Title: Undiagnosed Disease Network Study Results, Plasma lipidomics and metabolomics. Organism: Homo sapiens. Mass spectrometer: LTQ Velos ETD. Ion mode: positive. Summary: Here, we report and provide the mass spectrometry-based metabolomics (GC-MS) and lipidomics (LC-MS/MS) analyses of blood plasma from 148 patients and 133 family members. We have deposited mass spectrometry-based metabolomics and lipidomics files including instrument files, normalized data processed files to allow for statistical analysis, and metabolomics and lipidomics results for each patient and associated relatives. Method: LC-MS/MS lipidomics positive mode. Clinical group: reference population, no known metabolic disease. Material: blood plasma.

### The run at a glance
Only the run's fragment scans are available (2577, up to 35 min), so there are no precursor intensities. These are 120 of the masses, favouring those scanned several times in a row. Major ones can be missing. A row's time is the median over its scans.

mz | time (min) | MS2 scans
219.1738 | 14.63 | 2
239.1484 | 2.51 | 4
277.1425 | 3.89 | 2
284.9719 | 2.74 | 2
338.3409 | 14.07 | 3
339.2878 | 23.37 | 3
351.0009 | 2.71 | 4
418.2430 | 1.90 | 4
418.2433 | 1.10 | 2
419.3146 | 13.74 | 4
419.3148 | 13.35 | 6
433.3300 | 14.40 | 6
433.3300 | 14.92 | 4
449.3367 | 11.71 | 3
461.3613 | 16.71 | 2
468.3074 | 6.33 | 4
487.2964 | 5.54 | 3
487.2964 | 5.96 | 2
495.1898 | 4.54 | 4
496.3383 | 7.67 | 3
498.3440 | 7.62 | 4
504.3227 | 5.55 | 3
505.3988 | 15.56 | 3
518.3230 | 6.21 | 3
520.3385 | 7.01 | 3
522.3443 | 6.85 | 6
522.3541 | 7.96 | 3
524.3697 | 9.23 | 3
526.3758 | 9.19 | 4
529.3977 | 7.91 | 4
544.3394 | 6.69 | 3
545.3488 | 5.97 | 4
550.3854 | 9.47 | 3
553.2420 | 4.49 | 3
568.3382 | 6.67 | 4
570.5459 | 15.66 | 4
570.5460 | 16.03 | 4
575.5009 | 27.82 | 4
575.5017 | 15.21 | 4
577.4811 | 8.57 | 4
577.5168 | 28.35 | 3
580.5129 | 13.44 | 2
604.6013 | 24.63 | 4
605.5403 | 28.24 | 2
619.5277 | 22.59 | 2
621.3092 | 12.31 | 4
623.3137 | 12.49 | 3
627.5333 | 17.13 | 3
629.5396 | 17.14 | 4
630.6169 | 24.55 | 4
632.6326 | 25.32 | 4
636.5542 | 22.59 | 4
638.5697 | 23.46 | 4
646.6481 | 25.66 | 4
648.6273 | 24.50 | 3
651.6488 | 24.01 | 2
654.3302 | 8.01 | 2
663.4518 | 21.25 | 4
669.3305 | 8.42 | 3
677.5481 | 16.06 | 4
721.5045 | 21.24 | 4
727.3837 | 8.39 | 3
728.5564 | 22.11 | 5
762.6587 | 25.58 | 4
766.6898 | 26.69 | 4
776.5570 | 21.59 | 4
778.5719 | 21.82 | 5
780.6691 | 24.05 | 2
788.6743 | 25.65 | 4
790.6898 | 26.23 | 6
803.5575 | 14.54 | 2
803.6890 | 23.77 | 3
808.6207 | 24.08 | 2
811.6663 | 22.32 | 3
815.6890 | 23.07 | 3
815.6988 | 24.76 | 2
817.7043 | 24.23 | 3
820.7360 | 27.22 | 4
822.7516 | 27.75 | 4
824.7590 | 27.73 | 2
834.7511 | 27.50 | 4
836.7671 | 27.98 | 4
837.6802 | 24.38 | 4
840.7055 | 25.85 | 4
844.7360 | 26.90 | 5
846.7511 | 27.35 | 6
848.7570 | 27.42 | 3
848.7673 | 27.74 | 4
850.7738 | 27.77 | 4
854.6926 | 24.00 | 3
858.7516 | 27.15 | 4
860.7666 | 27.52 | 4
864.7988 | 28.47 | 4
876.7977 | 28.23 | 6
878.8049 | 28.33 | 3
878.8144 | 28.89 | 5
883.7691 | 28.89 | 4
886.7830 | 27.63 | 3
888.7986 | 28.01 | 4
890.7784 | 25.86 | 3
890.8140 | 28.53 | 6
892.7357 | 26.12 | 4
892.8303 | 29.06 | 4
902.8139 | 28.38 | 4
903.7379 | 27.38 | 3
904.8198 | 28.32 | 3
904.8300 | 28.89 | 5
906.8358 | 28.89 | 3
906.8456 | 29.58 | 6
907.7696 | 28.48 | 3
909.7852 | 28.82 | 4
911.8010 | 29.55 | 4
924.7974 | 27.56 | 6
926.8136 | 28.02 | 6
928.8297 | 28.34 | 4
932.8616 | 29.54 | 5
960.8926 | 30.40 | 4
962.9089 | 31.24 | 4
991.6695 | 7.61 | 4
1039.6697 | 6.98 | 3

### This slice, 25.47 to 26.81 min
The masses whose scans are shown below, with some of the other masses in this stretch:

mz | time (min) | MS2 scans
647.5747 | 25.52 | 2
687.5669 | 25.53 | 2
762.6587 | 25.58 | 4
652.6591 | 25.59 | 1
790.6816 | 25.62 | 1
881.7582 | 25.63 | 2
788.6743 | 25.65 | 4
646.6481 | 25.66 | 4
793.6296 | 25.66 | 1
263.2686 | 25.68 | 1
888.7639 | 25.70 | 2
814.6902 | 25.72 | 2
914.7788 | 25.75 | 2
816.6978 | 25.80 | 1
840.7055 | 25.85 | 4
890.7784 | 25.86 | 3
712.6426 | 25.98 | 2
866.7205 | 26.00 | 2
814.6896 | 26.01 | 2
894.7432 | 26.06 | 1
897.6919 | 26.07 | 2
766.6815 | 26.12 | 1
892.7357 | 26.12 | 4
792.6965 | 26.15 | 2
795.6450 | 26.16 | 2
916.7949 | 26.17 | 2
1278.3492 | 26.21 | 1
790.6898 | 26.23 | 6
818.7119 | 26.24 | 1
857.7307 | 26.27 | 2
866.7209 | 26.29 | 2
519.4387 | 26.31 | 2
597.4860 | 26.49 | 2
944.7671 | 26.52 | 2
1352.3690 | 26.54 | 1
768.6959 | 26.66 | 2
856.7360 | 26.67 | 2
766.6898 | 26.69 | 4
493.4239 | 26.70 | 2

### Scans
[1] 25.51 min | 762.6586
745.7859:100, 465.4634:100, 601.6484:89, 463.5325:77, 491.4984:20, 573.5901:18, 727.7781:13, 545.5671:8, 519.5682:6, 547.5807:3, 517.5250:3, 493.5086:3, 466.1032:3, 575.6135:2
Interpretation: Ion formula C47H88NO6+; adduct and structure open. A better scan would help confirm this.

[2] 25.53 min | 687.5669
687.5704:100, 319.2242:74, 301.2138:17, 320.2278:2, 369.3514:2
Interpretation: Likely formula C45H76O3 ([M+Na]+, ion C45H76NaO3+). (p = 0.73).
Peaks:
  301.2138 C18H30NaO2+
  319.2242 C18H32NaO3+
  687.5704 C45H76NaO3+ precursor

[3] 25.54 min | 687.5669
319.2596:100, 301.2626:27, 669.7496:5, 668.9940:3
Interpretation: Ion formula probably C45H76NaO3+. A better scan would help confirm this. (p = 0.72).
Peaks:
  319.2596 C19H36NaO2+

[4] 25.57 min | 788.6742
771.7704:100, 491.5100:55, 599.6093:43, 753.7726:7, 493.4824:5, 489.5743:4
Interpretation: Ion formula probably C49H90NO6+. A better scan would help confirm this. Some main peaks are unassigned, so the spectrum may be mixed.

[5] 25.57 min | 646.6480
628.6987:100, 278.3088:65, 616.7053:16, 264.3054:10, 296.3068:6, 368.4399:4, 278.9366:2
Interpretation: Ion formula C43H84NO2+; adduct and structure open. A better scan would help confirm this. Some main peaks are unassigned, so the spectrum may be mixed.

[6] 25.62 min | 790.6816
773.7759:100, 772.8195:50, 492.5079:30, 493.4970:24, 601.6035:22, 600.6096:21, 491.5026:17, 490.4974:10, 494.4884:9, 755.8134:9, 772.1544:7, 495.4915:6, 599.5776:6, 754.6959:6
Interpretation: Ion formula probably C49H90NO6+. The selected precursor is its M+2 isotope peak.

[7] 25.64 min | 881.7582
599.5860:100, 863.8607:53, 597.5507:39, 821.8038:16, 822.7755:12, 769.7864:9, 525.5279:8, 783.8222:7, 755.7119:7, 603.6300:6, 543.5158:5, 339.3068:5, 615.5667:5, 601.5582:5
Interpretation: Ion formula C57H101O6+; adduct and structure open. A better scan would help confirm this. Some main peaks are unassigned, so the spectrum may be mixed.

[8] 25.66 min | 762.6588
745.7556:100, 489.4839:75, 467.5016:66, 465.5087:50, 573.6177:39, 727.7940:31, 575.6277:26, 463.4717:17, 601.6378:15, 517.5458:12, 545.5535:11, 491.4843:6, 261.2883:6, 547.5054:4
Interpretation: Ion formula C47H88NO6+; adduct and structure open. A better scan would help confirm this.

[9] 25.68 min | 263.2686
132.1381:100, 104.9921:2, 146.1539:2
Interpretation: Ion formula probably C14H35N2O2+. (p = 0.74).
Peaks:
  132.1381 C7H18NO+

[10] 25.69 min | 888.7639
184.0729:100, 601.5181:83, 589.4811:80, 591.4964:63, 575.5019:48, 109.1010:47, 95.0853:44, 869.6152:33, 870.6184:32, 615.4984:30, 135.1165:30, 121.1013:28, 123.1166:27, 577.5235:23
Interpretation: Small ions: 135.1165 C10H15+, 123.1166 C9H15+, 121.1013 C9H13+, 109.1010 C8H13+, 95.0853 C7H11+.

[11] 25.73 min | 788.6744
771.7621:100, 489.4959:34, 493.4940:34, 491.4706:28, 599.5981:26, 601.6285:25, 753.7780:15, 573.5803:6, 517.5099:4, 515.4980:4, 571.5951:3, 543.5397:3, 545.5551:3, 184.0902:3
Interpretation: Ion formula probably C49H90NO6+. A better scan would help confirm this.

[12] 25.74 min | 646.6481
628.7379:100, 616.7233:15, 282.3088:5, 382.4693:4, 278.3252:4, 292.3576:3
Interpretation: Likely inorganic or metal-containing ion. A better scan would help confirm this. (p = 0.78)

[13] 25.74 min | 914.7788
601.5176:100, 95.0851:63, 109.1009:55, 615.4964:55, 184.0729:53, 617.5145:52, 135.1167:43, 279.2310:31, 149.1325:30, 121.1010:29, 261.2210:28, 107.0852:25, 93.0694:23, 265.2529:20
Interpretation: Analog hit: TG 54:5 | [M+NH4]+ | delta +15.9949 | +O. That gives C57H100O7 ([M+NH4]+). Probably an extra oxygen (hydroxylated or oxidized form); the site is not known. The scaffold is a hypothesis.
Peaks:
  93.0694 C7H9+
  95.0851 C7H11+
  107.0852 C8H11+
  109.1009 C8H13+
  121.1010 C9H13+
  135.1167 C10H15+
  149.1325 C11H17+
  261.2210 C18H29O+
  265.2529 C18H33O+
  279.2310 C18H31O2+
  601.5176 C39H69O4+
  615.4964 C39H67O5+
  617.5145 C39H69O5+

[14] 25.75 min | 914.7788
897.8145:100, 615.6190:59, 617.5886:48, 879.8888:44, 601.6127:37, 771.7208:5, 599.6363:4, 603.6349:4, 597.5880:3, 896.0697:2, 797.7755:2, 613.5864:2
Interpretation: Ion formula C57H104NO7+; adduct and structure open. A better scan would help confirm this.

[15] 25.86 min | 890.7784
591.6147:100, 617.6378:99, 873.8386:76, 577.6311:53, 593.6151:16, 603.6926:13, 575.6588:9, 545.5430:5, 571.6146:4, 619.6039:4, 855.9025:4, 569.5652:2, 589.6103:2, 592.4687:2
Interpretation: Ion formula C55H104NO7+; adduct and structure open. A better scan would help confirm this.

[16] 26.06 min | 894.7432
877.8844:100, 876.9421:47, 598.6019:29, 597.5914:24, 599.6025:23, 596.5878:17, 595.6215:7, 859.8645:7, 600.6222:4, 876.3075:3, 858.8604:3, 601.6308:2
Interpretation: Ion formula probably C57H98NO6+. The selected precursor is its M+2 isotope peak.

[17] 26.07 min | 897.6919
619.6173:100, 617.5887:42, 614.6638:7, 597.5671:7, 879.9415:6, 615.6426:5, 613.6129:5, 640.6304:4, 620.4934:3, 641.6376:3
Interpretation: Ion formula probably C57H94NaO6+. (p = 0.59).
Peaks:
  613.6129 C39H81O4+
  619.6173 C45H79+

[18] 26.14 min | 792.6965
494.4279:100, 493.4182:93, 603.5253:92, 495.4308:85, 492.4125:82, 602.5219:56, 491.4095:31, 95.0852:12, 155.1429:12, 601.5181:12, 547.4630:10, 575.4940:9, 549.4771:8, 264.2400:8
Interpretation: Ion formula probably C49H92NO6+. The selected precursor is its M+2 isotope peak.

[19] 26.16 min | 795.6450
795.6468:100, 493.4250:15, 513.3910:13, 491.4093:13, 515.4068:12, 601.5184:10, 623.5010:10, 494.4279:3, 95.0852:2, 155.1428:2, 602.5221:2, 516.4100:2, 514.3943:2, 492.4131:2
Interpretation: Ion formula probably C49H88NaO6+.
Peaks:
  95.0852 C7H11+
  155.1428 C10H19O+
  491.4093 C31H55O4+
  493.4250 C31H57O4+
  601.5184 C39H69O4+
  623.5010 C39H68NaO4+
  795.6468 C49H88NaO6+ precursor

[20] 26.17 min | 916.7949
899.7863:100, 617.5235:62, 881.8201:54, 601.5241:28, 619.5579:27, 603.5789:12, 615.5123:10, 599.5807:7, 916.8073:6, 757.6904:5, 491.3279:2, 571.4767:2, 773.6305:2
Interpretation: Ion formula C57H106NO7+; adduct and structure open. A better scan would help confirm this.

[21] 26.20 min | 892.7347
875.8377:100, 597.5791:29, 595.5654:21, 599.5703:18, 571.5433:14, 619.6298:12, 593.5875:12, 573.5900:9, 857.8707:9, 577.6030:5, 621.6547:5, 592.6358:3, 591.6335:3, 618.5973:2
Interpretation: Ion formula probably C57H98NO6+.

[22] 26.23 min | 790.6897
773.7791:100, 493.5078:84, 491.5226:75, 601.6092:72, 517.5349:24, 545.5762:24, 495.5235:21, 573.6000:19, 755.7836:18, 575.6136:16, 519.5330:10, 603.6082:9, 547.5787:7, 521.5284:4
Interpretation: Ion formula probably C49H92NO6+. A better scan would help confirm this.

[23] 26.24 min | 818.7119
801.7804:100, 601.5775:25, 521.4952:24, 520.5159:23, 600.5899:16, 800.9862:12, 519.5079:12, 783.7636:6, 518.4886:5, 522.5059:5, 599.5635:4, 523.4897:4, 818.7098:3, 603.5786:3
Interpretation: Ion formula probably C51H94NO6+. The selected precursor is its M+2 isotope peak.

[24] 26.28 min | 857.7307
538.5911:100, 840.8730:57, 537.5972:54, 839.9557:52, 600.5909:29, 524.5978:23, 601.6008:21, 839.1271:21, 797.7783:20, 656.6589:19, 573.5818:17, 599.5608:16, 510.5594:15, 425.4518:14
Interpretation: Ion formula probably C53H97N2O6+. Another ion of the same compound would help confirm this. (p = 0.64).
Peaks:
  510.5594 C34H72NO+
  537.5972 C37H77O+
  538.5911 C36H76NO+
  599.5608 C37H75O5+
  600.5909 C37H78NO4+
  601.6008 C40H77N2O+
  656.6589 C44H84N2O+•

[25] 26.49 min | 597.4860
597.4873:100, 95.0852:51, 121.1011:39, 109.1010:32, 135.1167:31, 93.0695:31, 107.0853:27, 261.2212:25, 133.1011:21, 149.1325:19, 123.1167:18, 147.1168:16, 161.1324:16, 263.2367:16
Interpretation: Ion formula C39H65O4+; adduct and structure open. (p = 0.99). Likely class: Glycerolipids.
Peaks:
  93.0695 C7H9+
  95.0852 C7H11+
  107.0853 C8H11+
  109.1010 C8H13+
  121.1011 C9H13+
  123.1167 C9H15+
  133.1011 C10H13+
  135.1167 C10H15+
  147.1168 C11H15+
  149.1325 C11H17+
  161.1324 C12H17+
  261.2212 C18H29O+
  263.2367 C18H31O+
  597.4873 C39H65O4+ precursor

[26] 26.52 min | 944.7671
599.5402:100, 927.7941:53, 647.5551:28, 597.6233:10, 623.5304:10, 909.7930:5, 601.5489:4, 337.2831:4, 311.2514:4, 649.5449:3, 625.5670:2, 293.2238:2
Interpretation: Ion formula probably C61H102NO6+.
Peaks:
  599.5402 C40H71O3+

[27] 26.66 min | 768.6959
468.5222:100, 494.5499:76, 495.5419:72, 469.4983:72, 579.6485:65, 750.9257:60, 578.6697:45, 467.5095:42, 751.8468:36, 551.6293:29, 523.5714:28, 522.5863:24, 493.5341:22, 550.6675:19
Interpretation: Ion formula probably C47H92NO6+. The selected precursor is its M+2 isotope peak.

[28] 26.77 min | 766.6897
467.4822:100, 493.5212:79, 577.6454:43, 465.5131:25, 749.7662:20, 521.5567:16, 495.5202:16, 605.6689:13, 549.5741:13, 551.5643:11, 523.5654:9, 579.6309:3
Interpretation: Ion formula C47H92NO6+; adduct and structure open. A better scan would help confirm this. (p = 0.98).
Peaks:
  467.4822 C31H63O2+

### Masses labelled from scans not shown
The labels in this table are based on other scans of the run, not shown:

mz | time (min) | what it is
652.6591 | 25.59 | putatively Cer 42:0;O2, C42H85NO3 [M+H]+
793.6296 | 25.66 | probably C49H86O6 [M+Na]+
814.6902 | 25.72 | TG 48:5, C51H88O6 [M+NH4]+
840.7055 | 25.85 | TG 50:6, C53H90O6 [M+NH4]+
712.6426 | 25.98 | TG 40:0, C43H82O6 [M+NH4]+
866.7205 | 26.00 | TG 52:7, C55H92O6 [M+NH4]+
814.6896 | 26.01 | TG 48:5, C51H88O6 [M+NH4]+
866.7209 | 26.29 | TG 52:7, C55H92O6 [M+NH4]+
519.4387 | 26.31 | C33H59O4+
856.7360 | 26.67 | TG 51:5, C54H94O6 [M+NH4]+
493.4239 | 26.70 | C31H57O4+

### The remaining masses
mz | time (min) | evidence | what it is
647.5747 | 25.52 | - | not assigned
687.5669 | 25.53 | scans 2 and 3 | probably C45H76O3 [M+Na]+
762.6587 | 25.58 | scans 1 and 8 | probably C47H88NO6+
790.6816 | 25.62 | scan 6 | perhaps an isotope peak of C49H90NO6+
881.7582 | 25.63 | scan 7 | probably C57H101O6+ (the spectrum may be mixed)
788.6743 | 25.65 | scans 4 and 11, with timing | probably [M+NH4]+ of the molecule that gives 793.6296 (C49H86O6)
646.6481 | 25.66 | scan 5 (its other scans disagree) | probably C43H84NO2+ (the spectrum may be mixed)
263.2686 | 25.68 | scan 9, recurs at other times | tentatively C14H35N2O2+ (perhaps background, or a peak's tail)
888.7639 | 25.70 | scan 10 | not assigned
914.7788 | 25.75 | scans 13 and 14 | probably C57H100O7 [M+NH4]+
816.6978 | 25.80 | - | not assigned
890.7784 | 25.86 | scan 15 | probably C55H104NO7+
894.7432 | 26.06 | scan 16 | perhaps an isotope peak of C57H98NO6+
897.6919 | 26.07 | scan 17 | tentatively C57H94NaO6+
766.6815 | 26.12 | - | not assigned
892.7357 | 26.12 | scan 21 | tentatively C57H98NO6+
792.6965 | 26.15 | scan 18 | perhaps an isotope peak of C49H92NO6+
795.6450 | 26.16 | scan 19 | tentatively C49H88NaO6+
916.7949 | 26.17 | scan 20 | probably C57H106NO7+
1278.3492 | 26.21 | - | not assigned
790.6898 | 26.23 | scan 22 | tentatively C49H92NO6+
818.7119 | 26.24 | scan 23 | perhaps an isotope peak of C51H94NO6+
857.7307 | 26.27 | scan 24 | tentatively C53H97N2O6+
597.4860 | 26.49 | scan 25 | C39H65O4+
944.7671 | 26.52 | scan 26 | tentatively C61H102NO6+
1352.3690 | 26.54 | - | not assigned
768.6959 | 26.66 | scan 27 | perhaps an isotope peak of C47H92NO6+
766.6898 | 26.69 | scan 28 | probably C47H92NO6+

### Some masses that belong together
- At 25.66 min, 2 masses probably come from one molecule, C49H86O6: 793.6296 [M+Na]+ and 788.6743 [M+NH4]+.